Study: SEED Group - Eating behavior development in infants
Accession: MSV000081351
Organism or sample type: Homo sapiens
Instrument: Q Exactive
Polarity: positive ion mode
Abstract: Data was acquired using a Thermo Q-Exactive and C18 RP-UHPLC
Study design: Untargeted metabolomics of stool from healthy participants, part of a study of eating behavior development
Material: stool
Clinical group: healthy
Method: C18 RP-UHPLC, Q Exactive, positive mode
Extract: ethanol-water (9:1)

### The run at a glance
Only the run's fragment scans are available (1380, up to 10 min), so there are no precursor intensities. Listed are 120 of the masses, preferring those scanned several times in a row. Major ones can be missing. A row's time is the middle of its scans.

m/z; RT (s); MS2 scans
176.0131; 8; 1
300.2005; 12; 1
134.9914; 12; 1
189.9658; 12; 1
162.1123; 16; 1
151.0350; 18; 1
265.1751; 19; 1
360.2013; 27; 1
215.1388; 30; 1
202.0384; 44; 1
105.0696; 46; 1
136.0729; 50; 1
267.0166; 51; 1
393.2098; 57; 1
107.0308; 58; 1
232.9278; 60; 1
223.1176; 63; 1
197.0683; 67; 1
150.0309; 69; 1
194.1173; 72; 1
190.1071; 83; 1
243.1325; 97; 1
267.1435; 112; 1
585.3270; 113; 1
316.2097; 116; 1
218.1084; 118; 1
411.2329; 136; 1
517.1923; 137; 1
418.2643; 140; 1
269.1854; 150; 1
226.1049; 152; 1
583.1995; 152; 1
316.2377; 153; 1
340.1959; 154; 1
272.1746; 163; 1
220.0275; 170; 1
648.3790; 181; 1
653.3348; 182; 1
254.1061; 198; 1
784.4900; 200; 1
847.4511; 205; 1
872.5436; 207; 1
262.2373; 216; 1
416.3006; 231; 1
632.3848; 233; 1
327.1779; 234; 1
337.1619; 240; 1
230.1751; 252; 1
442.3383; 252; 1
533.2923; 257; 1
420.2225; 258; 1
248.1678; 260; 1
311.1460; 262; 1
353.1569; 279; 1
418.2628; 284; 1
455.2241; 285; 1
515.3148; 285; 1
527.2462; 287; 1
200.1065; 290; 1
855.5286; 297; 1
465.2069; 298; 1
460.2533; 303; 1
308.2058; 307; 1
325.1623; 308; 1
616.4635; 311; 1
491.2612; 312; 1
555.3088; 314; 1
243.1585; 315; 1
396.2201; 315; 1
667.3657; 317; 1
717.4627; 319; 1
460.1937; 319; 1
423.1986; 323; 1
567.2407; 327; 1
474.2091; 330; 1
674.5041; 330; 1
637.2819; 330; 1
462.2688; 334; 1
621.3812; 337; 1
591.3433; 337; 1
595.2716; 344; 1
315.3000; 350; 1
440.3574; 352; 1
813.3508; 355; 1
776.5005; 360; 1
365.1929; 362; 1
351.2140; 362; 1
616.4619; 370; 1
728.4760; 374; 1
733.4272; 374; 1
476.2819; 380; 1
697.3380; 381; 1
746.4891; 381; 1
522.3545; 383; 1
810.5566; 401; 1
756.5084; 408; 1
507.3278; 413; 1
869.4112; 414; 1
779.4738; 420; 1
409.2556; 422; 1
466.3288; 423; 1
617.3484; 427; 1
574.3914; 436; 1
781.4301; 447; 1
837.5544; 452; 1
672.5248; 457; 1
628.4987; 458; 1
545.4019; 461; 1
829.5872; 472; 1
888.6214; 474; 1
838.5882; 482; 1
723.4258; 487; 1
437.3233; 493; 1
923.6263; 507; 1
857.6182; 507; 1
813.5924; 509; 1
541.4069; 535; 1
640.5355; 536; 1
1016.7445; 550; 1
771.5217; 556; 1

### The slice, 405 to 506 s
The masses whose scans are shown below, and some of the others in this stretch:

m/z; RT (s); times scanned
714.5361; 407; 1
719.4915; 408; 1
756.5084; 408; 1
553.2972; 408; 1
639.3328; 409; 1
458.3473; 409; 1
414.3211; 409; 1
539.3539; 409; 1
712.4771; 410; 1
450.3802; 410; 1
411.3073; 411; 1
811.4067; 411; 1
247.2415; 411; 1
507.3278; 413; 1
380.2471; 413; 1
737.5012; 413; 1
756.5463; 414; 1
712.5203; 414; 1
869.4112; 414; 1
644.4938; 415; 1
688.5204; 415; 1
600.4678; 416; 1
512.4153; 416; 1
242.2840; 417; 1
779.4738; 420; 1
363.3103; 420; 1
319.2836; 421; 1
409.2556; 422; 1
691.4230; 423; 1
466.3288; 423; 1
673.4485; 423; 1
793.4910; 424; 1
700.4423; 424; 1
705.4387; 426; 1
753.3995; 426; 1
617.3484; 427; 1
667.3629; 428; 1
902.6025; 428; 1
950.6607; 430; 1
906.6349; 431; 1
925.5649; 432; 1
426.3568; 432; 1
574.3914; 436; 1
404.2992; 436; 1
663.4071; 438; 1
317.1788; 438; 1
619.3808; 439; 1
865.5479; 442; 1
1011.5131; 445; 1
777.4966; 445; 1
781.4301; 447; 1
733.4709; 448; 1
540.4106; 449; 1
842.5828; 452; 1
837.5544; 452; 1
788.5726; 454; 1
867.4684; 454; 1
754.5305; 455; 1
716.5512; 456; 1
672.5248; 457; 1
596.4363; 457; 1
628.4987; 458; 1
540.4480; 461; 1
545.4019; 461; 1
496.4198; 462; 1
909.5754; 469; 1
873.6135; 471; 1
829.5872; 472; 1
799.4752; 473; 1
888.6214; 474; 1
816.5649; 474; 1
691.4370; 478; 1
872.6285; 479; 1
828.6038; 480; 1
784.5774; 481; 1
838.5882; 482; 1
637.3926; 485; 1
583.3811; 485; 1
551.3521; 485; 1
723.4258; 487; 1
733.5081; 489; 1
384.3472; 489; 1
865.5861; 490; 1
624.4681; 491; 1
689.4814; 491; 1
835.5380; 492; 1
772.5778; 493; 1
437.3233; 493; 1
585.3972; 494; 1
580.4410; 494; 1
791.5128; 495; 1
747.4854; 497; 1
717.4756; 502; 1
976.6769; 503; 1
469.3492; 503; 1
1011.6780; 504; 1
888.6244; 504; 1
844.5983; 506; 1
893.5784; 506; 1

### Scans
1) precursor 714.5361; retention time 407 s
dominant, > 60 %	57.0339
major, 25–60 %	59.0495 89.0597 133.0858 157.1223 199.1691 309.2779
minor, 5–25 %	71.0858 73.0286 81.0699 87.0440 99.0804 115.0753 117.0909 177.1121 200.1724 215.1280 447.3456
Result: Likely formula C36H72O12 ([M+NH4]+, ion C36H76NO12+). (p = 0.79).
Chance of each structure for C36H72O12 [M+NH4]+:
- C=CCOC(C)COC(C)COC(C)COC(C)COC(C)COC(C)COC(C)COC(C)COC(C)COC(C)COC(C)CO (in silico), p=0.05
- C=CCOCC(C)OCC(C)OCC(C)OCC(C)OCC(C)OCC(C)OCC(C)OCC(C)OCC(C)OCC(C)OCC(C)O (in silico), p=0.05
- other, p=0.90

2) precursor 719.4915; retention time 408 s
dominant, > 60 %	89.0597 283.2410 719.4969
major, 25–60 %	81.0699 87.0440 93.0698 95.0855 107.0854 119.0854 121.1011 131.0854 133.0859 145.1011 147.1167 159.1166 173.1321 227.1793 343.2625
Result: Comes out with scan 1, and together they fit one molecule, C36H72O12, as [M+NH4]+ there and [M+Na]+ here. Without that clue: Low-mass fragments fit 95.0855 C7H11+, 93.0698 C7H9+, 89.0597 C4H9O2+, 87.0440 C4H7O2+, 81.0699 C6H9+. Possible markers: 89.0597 (polyethylene glycol unit). Ranked ion formulas (unconfirmed): C38H71O12+, score 0.28.

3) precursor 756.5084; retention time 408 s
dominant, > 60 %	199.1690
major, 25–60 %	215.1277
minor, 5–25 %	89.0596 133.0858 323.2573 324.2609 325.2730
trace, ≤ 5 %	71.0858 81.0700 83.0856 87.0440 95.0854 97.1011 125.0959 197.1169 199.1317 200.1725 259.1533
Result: Likely formula C37H70O14 ([M+NH4]+, ion C37H74NO14+). (p = 0.97)

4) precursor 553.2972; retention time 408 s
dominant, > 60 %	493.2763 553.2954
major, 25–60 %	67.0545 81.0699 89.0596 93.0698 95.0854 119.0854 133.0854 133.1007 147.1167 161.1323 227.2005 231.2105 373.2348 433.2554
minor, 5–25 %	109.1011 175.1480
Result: Neutral losses: C2H4O2 to 493.2763, C6H12O6 to 373.2348. Low-mass fragments fit 147.1167 C11H15+, 119.0854 C9H11+, 95.0854 C7H11+, 89.0596 C4H9O2+, 81.0699 C6H9+. Possible markers: 89.0596 (polyethylene glycol unit). Ranked ion formulas (unconfirmed): C27H46NaO10+, score 0.28.

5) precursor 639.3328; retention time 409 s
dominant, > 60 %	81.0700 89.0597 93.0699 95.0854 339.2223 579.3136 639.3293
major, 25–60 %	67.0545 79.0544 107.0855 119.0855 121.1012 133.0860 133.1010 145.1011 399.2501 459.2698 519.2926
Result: Neutral losses: C2H4O2 to 579.3136, C6H12O6 to 459.2698. Low-mass fragments fit 119.0855 C9H11+, 95.0854 C7H11+, 93.0699 C7H9+, 89.0597 C4H9O2+, 81.0700 C6H9+. Possible markers: 89.0597 (polyethylene glycol unit).

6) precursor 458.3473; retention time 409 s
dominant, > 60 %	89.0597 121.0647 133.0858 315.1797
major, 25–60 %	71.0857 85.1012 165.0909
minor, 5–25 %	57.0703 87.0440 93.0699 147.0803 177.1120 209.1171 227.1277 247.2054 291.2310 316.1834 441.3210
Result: Neutral losses: NH3 to 441.3210. Likely formula C25H44O6 ([M+NH4]+, ion C25H48NO6+). (p = 0.99). Likely class: Benzene and substituted derivatives.
Chance of each structure for C25H44O6 [M+NH4]+:
- CCCCCCC(C)(C)c1ccc(OCCOCCOCCOCCOCCO)cc1, p=0.28
- CCCCCCCCCc1ccc(OCCOCCOCCOCCOCCO)cc1, p=0.14
- other, p=0.58

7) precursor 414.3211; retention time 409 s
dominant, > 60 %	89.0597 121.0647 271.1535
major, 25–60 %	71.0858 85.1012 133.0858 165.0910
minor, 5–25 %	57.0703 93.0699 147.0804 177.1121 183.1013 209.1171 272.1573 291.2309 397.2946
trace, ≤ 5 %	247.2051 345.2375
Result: Tentatively nonoxynol 4, CCCCCCCCCc1ccc(OCCOCCOCCOCCO)cc1 or a related isomer (C23H40O5, [M+NH4]+). (p = 0.51)

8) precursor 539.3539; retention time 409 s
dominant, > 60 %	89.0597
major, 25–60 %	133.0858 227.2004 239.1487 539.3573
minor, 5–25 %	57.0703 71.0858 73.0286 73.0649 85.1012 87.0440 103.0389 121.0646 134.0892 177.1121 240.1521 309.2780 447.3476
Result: Low-mass fragments fit 89.0597 C4H9O2+, 87.0440 C4H7O2+, 85.1012 C6H13+, 71.0858 C5H11+, 57.0703 C4H9+. Possible markers: 89.0597 (polyethylene glycol unit). Ranked ion formulas (unconfirmed): C25H51N2O10+, score 0.22.

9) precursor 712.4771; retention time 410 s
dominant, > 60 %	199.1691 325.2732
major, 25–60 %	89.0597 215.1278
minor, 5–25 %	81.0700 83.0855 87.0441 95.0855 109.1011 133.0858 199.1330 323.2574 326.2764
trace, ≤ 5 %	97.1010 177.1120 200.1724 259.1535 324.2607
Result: Low-mass fragments fit 109.1011 C8H13+, 95.0855 C7H11+, 89.0597 C4H9O2+, 87.0441 C4H7O2+, 81.0700 C6H9+. Possible markers: 89.0597 (polyethylene glycol unit).

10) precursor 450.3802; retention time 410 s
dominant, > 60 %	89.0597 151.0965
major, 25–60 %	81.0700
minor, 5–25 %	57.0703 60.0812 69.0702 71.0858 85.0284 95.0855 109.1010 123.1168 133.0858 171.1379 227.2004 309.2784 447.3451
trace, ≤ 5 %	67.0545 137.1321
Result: Likely formula C24H48O6 ([M+NH4]+, ion C24H52NO6+). (p = 0.74).
Chance of each structure for C24H48O6 [M+NH4]+:
- CCCCCCC(O)CCCCCCCCCCC(=O)OCCOCCOCCO (in silico), p=0.14
- other, p=0.86

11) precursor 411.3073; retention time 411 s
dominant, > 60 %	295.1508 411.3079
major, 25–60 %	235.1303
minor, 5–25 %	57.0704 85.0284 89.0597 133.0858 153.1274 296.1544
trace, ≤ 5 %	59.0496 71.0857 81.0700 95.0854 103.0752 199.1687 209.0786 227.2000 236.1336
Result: Ion formula probably C22H44NaO5+. Another ion of the same compound would help confirm this. Some main peaks are unassigned, so the spectrum may be mixed.

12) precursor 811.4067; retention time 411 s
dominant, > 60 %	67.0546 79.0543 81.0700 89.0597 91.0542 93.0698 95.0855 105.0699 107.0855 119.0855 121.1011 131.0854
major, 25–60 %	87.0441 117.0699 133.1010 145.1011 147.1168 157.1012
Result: Likely formula C39H64O16 ([M+Na]+, ion C39H64NaO16+). Another ion of the same compound would help confirm this. (p = 0.72)

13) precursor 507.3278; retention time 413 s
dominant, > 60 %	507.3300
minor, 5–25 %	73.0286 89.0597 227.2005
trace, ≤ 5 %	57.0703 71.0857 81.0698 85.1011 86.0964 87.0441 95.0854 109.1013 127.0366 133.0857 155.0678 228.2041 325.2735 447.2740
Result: Likely formula C27H48O7 ([M+Na]+, ion C27H48NaO7+). This scan alone may not settle the call. (p = 0.84).
Chance of each structure for C27H48O7 [M+Na]+:
- CCCCCCC(C)(C)c1ccc(OCCOCCOCCOCCOCCOCCO)cc1, p=0.28
- CCCCCCCCCc1ccc(OCCOCCOCCOCCOCCOCCO)cc1, p=0.05
- other, p=0.67

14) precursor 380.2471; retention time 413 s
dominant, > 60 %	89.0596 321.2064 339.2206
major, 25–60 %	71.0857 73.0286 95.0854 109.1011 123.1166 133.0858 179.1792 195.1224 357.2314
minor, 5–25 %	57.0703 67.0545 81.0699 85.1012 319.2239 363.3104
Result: Low-mass fragments fit 123.1166 C9H15+, 109.1011 C8H13+, 95.0854 C7H11+, 89.0596 C4H9O2+, 71.0857 C5H11+. Possible markers: 89.0596 (polyethylene glycol unit).

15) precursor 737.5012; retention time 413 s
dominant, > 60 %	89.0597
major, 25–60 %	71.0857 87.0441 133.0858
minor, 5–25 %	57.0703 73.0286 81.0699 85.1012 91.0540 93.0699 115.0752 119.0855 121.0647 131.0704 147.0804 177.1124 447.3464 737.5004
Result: Likely formula C36H74O13 ([M+Na]+, ion C36H74NaO13+). Another ion of the same compound would help confirm this. (p = 0.74)

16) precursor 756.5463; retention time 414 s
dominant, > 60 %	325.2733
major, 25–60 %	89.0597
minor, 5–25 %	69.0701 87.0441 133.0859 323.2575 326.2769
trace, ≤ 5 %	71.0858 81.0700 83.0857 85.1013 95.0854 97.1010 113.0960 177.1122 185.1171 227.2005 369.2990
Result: Low-mass fragments fit 89.0597 C4H9O2+, 87.0441 C4H7O2+, 69.0701 C5H9+. Possible markers: 89.0597 (polyethylene glycol unit). Ranked ion formulas (unconfirmed): C38H78NO13+, score 0.54.

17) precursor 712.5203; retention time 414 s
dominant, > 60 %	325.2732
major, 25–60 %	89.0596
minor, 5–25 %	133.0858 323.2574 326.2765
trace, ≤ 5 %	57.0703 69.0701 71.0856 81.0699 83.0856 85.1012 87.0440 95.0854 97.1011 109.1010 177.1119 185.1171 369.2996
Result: Likely formula C36H70O12 ([M+NH4]+, ion C36H74NO12+). (p = 0.75)

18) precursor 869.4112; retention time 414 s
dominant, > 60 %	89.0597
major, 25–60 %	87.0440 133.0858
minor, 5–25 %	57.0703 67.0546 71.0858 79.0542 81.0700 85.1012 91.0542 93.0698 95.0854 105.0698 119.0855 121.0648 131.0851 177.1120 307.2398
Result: Low-mass fragments fit 93.0698 C7H9+, 89.0597 C4H9O2+, 87.0440 C4H7O2+, 85.1012 C6H13+, 71.0858 C5H11+. Possible markers: 89.0597 (polyethylene glycol unit).

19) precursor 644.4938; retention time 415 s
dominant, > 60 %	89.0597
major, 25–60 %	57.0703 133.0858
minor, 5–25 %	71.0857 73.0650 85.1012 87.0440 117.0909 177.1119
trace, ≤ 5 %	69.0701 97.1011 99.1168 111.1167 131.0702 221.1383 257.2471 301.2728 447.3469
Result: Tentatively CCCCCCCCCCCCOCCOCCOCCOCCOCCOCCOCCOCCOCCOCCO or a related isomer (C32H66O11, [M+NH4]+). (p = 0.54) Likely class: Organooxygen compounds.

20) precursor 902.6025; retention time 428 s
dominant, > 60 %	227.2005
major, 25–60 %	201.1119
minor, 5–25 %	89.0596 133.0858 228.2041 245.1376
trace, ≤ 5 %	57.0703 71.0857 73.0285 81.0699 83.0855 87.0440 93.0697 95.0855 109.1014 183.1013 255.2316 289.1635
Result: Low-mass fragments fit 89.0596 C4H9O2+.

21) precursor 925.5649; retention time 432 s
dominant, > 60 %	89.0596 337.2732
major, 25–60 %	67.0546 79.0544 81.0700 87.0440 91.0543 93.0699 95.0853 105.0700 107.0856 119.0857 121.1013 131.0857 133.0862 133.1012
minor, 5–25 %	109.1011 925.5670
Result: Low-mass fragments fit 95.0853 C7H11+, 93.0699 C7H9+, 89.0596 C4H9O2+, 87.0440 C4H7O2+, 81.0700 C6H9+. Possible markers: 89.0596 (polyethylene glycol unit).

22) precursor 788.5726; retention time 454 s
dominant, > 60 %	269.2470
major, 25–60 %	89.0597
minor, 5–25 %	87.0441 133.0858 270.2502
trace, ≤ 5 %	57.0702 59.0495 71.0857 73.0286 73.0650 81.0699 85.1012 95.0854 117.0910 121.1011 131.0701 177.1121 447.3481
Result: Likely formula C39H78O14 ([M+NH4]+, ion C39H82NO14+). (p = 0.95).
Chance of each structure for C39H78O14 [M+NH4]+:
- CCCCCCCCCCCCCCC(=O)OCCOCCOCCOCCOCCOCCOCCOCCOCCOCCOCCOCCO, p=0.44
- CC(C)CCCCCCCCCCCC(=O)OCCOCCOCCOCCOCCOCCOCCOCCOCCOCCOCCOCCO (in silico), p=0.03
- other, p=0.53

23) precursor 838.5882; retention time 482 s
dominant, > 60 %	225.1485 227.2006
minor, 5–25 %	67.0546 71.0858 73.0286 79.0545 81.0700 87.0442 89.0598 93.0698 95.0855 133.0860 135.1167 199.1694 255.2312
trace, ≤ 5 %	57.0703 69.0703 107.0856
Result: Ion formula probably C41H85NNaO14+. Another ion of the same compound would help confirm this. (p = 0.54)

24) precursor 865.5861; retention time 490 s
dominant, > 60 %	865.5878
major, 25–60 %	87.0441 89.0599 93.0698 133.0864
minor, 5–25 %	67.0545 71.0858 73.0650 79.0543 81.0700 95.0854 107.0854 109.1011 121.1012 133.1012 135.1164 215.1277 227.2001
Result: Likely formula C43H86O15 ([M+Na]+, ion C43H86NaO15+). Another ion of the same compound would help confirm this. (p = 0.74)

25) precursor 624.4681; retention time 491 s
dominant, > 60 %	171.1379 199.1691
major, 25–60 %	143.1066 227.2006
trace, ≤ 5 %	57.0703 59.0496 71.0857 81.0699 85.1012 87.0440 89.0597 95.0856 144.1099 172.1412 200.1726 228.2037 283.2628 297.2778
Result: Tentatively CCCCCCCCCC(=O)OCCOCCOCCOCCOCCOCCOCCOC(=O)CCCCCCC (C32H62O10, [M+NH4]+). (p = 0.53). Likely class: Fatty Acyls.
Chance of each structure for C32H62O10 [M+NH4]+:
- CCCCCCCCCC(=O)OCCOCCOCCOCCOCCOCCOCCOC(=O)CCCCCCC, p=0.53
- CCCCCCCCCC(=O)OCCOCCOCCOCCOCCOCCOCCOC(=O)C(CC)CCCC, p=0.15
- other, p=0.32

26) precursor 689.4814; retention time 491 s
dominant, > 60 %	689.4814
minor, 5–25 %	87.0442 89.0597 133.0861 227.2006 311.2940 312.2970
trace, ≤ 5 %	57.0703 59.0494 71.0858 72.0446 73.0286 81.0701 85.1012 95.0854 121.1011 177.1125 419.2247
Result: Low-mass fragments fit 95.0854 C7H11+, 89.0597 C4H9O2+, 87.0442 C4H7O2+, 81.0701 C6H9+, 57.0703 C4H9+. Possible markers: 89.0597 (polyethylene glycol unit). Ranked ion formulas (unconfirmed): C37H69O11+, score 0.62. The first would be C37H68O11 as [M+H]+.

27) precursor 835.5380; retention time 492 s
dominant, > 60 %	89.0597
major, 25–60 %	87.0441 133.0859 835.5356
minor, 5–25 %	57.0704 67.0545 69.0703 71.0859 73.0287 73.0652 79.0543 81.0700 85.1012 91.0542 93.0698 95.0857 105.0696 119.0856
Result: Low-mass fragments fit 95.0857 C7H11+, 89.0597 C4H9O2+, 87.0441 C4H7O2+, 71.0859 C5H11+, 57.0704 C4H9+. Possible markers: 89.0597 (polyethylene glycol unit).

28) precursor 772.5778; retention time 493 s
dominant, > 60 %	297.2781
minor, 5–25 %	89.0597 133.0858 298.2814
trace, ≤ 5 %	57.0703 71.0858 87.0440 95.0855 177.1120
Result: Likely formula C39H78O13 ([M+NH4]+, ion C39H82NO13+). (p = 0.83).
Chance of each structure for C39H78O13 [M+NH4]+:
- CCCCCCCCCCCCCCCCC(=O)OCCOCCOCCOCCOCCOCCOCCOCCOCCOCCOCCO (in silico), p=0.19
- other, p=0.81

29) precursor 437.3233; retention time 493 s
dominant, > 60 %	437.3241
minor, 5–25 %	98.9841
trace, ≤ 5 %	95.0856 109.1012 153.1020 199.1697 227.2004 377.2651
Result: Tentatively 2-[2-(2-hydroxyethoxy)ethoxy]ethyl (Z)-octadec-9-enoate, CCCCCCCCC=CCCCCCCCC(=O)OCCOCCOCCO or a related isomer (C24H46O5, [M+Na]+). Another ion of the same compound would help confirm this. (p = 0.54)

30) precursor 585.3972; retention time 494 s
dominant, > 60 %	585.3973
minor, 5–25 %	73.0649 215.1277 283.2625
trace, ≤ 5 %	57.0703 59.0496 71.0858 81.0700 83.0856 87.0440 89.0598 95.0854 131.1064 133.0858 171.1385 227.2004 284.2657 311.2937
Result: Tentatively CCCCCCCCCCCC(=O)OCCOCCOCCOCCOCCOCCOC(=O)CCCCC or a related isomer (C30H58O9, [M+Na]+). (p = 0.68) Likely class: Glycerolipids. Another ion of the same compound would help confirm this.

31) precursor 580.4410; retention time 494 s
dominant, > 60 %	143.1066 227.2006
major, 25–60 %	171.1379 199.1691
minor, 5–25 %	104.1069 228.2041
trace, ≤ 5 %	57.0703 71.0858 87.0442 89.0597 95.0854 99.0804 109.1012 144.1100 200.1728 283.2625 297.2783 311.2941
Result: Comes out with scan 30, and together they fit one molecule, C30H58O9, as [M+Na]+ there and [M+NH4]+ here. Likely CCCCCCCCCCCC(=O)OCCOCCOCCOCCOCCOCCOC(=O)CCCCC or a close isomer (C30H58O9, [M+NH4]+). (p = 0.73) Likely class: Glycerolipids.

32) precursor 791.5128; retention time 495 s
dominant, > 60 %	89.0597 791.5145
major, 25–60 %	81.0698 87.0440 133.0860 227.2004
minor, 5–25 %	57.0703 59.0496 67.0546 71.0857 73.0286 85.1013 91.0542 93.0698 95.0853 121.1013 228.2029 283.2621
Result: Low-mass fragments fit 89.0597 C4H9O2+, 87.0440 C4H7O2+, 81.0698 C6H9+, 71.0857 C5H11+, 59.0496 C3H7O+. Possible markers: 89.0597 (polyethylene glycol unit).

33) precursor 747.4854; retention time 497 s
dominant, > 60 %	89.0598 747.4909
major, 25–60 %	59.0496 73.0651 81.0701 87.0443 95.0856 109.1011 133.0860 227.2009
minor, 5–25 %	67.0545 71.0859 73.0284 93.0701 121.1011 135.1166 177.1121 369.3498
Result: Low-mass fragments fit 109.1011 C8H13+, 95.0856 C7H11+, 89.0598 C4H9O2+, 87.0443 C4H7O2+, 73.0651 C4H9O+. Possible markers: 89.0598 (polyethylene glycol unit). Ranked ion formulas (unconfirmed): C39H71O13+, score 0.14.

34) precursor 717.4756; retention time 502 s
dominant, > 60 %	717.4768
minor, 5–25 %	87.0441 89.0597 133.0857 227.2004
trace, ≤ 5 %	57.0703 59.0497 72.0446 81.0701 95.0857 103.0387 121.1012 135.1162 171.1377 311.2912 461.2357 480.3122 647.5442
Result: Likely formula C36H70O12 ([M+Na]+, ion C36H70NaO12+). This scan alone may not settle the call. (p = 0.79).
Chance of each structure for C36H70O12 [M+Na]+:
- CCCCCCCCCCCCCCCCCC(=O)OCCOCCOCCOCCOCCOCCOCCOCCOCC(=O)O, p=0.35
- other, p=0.65

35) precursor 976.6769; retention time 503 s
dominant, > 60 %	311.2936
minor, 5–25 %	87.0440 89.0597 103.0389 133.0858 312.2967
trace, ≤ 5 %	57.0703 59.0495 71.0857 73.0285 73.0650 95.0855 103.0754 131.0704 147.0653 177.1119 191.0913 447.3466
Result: Low-mass fragments fit 103.0389 C4H7O3+, 89.0597 C4H9O2+, 87.0440 C4H7O2+. Possible markers: 89.0597 (polyethylene glycol unit).

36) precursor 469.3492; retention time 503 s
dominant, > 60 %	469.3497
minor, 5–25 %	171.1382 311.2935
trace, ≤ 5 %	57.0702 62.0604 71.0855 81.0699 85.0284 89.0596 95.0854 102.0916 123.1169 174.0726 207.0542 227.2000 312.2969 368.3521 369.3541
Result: Low-mass fragments fit 171.1382 C10H19O2+, 123.1169 C9H15+, 95.0854 C7H11+, 89.0596 C4H9O2+, 57.0702 C4H9+.

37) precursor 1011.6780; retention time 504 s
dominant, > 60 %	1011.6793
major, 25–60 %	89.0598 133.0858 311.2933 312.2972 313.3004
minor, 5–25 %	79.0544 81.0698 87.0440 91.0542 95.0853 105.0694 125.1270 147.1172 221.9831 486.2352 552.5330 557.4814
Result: Likely formula C50H100O18 ([M+Na]+, ion C50H100NaO18+). Another ion of the same compound would help confirm this. (p = 0.83)

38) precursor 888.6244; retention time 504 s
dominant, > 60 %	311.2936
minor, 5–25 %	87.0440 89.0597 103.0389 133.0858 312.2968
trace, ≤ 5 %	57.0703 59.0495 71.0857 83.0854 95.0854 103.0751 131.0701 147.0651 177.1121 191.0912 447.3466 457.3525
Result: Tentatively CCCCCCCCCCCCCCCCCC(=O)OCCOCCOCCOCCOCCOCCOCCOCCOCCOCCOCCOCCOCC(=O)O or a related isomer (C44H86O16, [M+NH4]+). (p = 0.68) Likely class: Carboxylic acids and derivatives.

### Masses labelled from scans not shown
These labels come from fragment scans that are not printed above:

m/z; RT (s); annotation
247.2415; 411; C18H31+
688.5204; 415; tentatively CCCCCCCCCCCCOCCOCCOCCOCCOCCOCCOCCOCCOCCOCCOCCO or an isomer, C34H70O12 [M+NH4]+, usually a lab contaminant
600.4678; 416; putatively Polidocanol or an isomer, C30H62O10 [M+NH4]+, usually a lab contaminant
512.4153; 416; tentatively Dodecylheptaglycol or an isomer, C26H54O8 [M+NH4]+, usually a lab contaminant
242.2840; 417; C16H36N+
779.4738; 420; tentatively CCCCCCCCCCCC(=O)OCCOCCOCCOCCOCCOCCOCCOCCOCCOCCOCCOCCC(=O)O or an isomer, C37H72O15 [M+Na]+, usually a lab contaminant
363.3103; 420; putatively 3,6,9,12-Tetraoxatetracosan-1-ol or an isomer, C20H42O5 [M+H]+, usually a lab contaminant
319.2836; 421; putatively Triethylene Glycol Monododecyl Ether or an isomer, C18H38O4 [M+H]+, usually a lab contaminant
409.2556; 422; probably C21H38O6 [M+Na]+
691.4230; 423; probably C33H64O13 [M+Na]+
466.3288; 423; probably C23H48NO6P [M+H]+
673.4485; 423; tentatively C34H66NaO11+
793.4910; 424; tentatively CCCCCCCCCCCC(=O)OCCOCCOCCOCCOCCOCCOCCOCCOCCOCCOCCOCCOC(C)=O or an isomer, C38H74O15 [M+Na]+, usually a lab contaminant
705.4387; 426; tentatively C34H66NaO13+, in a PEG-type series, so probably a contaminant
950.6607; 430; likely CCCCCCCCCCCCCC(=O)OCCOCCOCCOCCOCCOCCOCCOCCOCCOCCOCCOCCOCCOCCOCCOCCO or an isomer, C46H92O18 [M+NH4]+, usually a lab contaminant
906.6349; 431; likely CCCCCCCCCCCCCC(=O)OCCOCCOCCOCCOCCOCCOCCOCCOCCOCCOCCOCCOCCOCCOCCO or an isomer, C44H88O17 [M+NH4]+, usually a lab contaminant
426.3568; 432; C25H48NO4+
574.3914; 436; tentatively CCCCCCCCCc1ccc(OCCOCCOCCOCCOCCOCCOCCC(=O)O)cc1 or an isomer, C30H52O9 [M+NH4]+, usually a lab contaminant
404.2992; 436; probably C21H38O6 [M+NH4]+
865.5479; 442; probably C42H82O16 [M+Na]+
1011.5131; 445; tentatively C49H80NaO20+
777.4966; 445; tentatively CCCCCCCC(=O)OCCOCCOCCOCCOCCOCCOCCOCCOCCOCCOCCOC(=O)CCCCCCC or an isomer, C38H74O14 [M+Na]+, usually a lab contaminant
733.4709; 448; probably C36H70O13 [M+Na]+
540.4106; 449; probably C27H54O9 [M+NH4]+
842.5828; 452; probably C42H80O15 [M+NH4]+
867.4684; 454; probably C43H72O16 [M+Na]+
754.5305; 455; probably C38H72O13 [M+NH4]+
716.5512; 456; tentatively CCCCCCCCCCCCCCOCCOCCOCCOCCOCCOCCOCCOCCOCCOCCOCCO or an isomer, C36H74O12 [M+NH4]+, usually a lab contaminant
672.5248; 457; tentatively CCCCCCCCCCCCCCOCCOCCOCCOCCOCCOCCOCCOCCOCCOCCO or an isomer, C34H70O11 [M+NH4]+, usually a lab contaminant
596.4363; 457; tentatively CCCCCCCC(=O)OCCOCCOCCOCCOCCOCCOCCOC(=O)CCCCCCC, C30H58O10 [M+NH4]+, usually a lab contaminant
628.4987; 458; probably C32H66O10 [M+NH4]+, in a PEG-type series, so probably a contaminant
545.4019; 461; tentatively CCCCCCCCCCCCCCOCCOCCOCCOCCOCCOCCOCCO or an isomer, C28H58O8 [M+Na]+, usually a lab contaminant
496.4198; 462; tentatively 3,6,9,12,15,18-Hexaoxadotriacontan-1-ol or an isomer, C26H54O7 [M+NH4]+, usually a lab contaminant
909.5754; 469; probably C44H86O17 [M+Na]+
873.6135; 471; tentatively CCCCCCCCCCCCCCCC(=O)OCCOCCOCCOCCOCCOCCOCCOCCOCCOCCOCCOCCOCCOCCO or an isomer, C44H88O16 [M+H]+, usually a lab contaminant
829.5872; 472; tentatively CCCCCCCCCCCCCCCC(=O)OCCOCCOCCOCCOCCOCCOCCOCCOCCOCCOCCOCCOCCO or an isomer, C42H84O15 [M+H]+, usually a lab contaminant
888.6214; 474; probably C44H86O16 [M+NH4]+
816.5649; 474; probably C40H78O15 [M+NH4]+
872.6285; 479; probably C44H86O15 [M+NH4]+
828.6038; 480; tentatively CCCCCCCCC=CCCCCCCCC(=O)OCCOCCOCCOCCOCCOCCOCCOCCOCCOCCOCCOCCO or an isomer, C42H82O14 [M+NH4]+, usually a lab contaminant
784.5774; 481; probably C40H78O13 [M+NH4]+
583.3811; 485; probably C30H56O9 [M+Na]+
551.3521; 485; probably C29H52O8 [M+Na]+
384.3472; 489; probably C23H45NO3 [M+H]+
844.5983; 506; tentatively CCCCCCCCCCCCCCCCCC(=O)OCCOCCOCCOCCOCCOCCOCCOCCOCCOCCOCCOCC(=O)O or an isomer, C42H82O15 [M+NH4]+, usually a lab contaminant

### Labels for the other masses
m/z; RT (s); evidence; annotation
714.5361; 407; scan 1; probably C36H72O12 [M+NH4]+
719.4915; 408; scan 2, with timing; probably [M+Na]+ of the molecule that gives 714.5361 (C36H72O12)
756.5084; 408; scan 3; probably C37H70O14 [M+NH4]+
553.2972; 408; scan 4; unlabelled
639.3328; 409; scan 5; unlabelled
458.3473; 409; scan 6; probably C25H44O6 [M+NH4]+, in a PEG-type series, so probably a contaminant
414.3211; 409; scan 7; tentatively nonoxynol 4 or an isomer, C23H40O5 [M+NH4]+, usually a lab contaminant
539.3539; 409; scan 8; unlabelled
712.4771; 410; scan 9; unlabelled
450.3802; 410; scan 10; probably C24H48O6 [M+NH4]+
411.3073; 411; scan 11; tentatively C22H44NaO5+ (the spectrum may be mixed)
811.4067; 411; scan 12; probably C39H64O16 [M+Na]+
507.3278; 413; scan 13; probably C27H48O7 [M+Na]+
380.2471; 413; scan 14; unlabelled
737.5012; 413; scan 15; probably C36H74O13 [M+Na]+
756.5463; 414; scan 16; unlabelled
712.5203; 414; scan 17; probably C36H70O12 [M+NH4]+
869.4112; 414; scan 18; unlabelled
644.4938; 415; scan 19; tentatively CCCCCCCCCCCCOCCOCCOCCOCCOCCOCCOCCOCCOCCOCCO or an isomer, C32H66O11 [M+NH4]+, usually a lab contaminant
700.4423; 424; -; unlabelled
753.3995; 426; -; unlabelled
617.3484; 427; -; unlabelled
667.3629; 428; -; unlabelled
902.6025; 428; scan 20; unlabelled
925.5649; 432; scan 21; unlabelled
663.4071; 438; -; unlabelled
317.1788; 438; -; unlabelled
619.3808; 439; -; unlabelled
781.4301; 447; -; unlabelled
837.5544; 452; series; likely a PEG-type polymer or detergent, one of a series 44.026 Da apart in neutral mass
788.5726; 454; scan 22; probably C39H78O14 [M+NH4]+
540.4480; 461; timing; probably [M+NH4]+ of the molecule that gives 545.4019 (tentatively CCCCCCCCCCCCCCOCCOCCOCCOCCOCCOCCOCCO or an isomer), usually a lab contaminant
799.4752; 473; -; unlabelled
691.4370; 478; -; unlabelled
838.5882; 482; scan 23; tentatively C41H85NNaO14+
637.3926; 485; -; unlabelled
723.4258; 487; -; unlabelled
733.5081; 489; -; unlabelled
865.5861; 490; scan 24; probably C43H86O15 [M+Na]+
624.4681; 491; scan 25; tentatively CCCCCCCCCC(=O)OCCOCCOCCOCCOCCOCCOCCOC(=O)CCCCCCC, C32H62O10 [M+NH4]+, usually a lab contaminant
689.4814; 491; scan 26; unlabelled
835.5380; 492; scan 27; unlabelled
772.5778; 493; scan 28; probably C39H78O13 [M+NH4]+
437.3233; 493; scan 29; tentatively 2-[2-(2-hydroxyethoxy)ethoxy]ethyl (Z)-octadec-9-enoate or an isomer, C24H46O5 [M+Na]+, usually a lab contaminant
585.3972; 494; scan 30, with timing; probably [M+Na]+ of the molecule that gives 580.4410 (C30H58O9), usually a lab contaminant
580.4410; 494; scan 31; likely CCCCCCCCCCCC(=O)OCCOCCOCCOCCOCCOCCOC(=O)CCCCC or an isomer, C30H58O9 [M+NH4]+, usually a lab contaminant
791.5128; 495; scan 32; unlabelled
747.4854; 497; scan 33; unlabelled
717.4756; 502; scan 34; probably C36H70O12 [M+Na]+, in a PEG-type series, so probably a contaminant
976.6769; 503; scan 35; unlabelled
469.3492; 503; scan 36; unlabelled
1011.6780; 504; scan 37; probably C50H100O18 [M+Na]+
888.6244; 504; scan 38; tentatively CCCCCCCCCCCCCCCCCC(=O)OCCOCCOCCOCCOCCOCCOCCOCCOCCOCCOCCOCCOCC(=O)O or an isomer, C44H86O16 [M+NH4]+, usually a lab contaminant
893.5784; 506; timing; probably [M+Na]+ of the molecule that gives 888.6244 (C44H86O16), usually a lab contaminant

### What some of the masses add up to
- At 407 s, 2 masses probably come from one molecule, C36H72O12: 714.5361 [M+NH4]+ and 719.4915 [M+Na]+.
- At 461 s, 2 masses probably come from one molecule, tentatively CCCCCCCCCCCCCCOCCOCCOCCOCCOCCOCCOCCO or an isomer (C28H58O8), usually a lab contaminant: 545.4019 [M+Na]+ and 540.4480 [M+NH4]+.
- At 494 s, 2 masses probably come from one molecule, likely CCCCCCCCCCCC(=O)OCCOCCOCCOCCOCCOCCOC(=O)CCCCC or an isomer (C30H58O9), usually a lab contaminant: 580.4410 [M+NH4]+ and 585.3972 [M+Na]+.
- At 504 s, 2 masses probably come from one molecule, tentatively CCCCCCCCCCCCCCCCCC(=O)OCCOCCOCCOCCOCCOCCOCCOCCOCCOCCOCCOCCOCC(=O)O or an isomer (C44H86O16), usually a lab contaminant: 888.6244 [M+NH4]+ and 893.5784 [M+Na]+.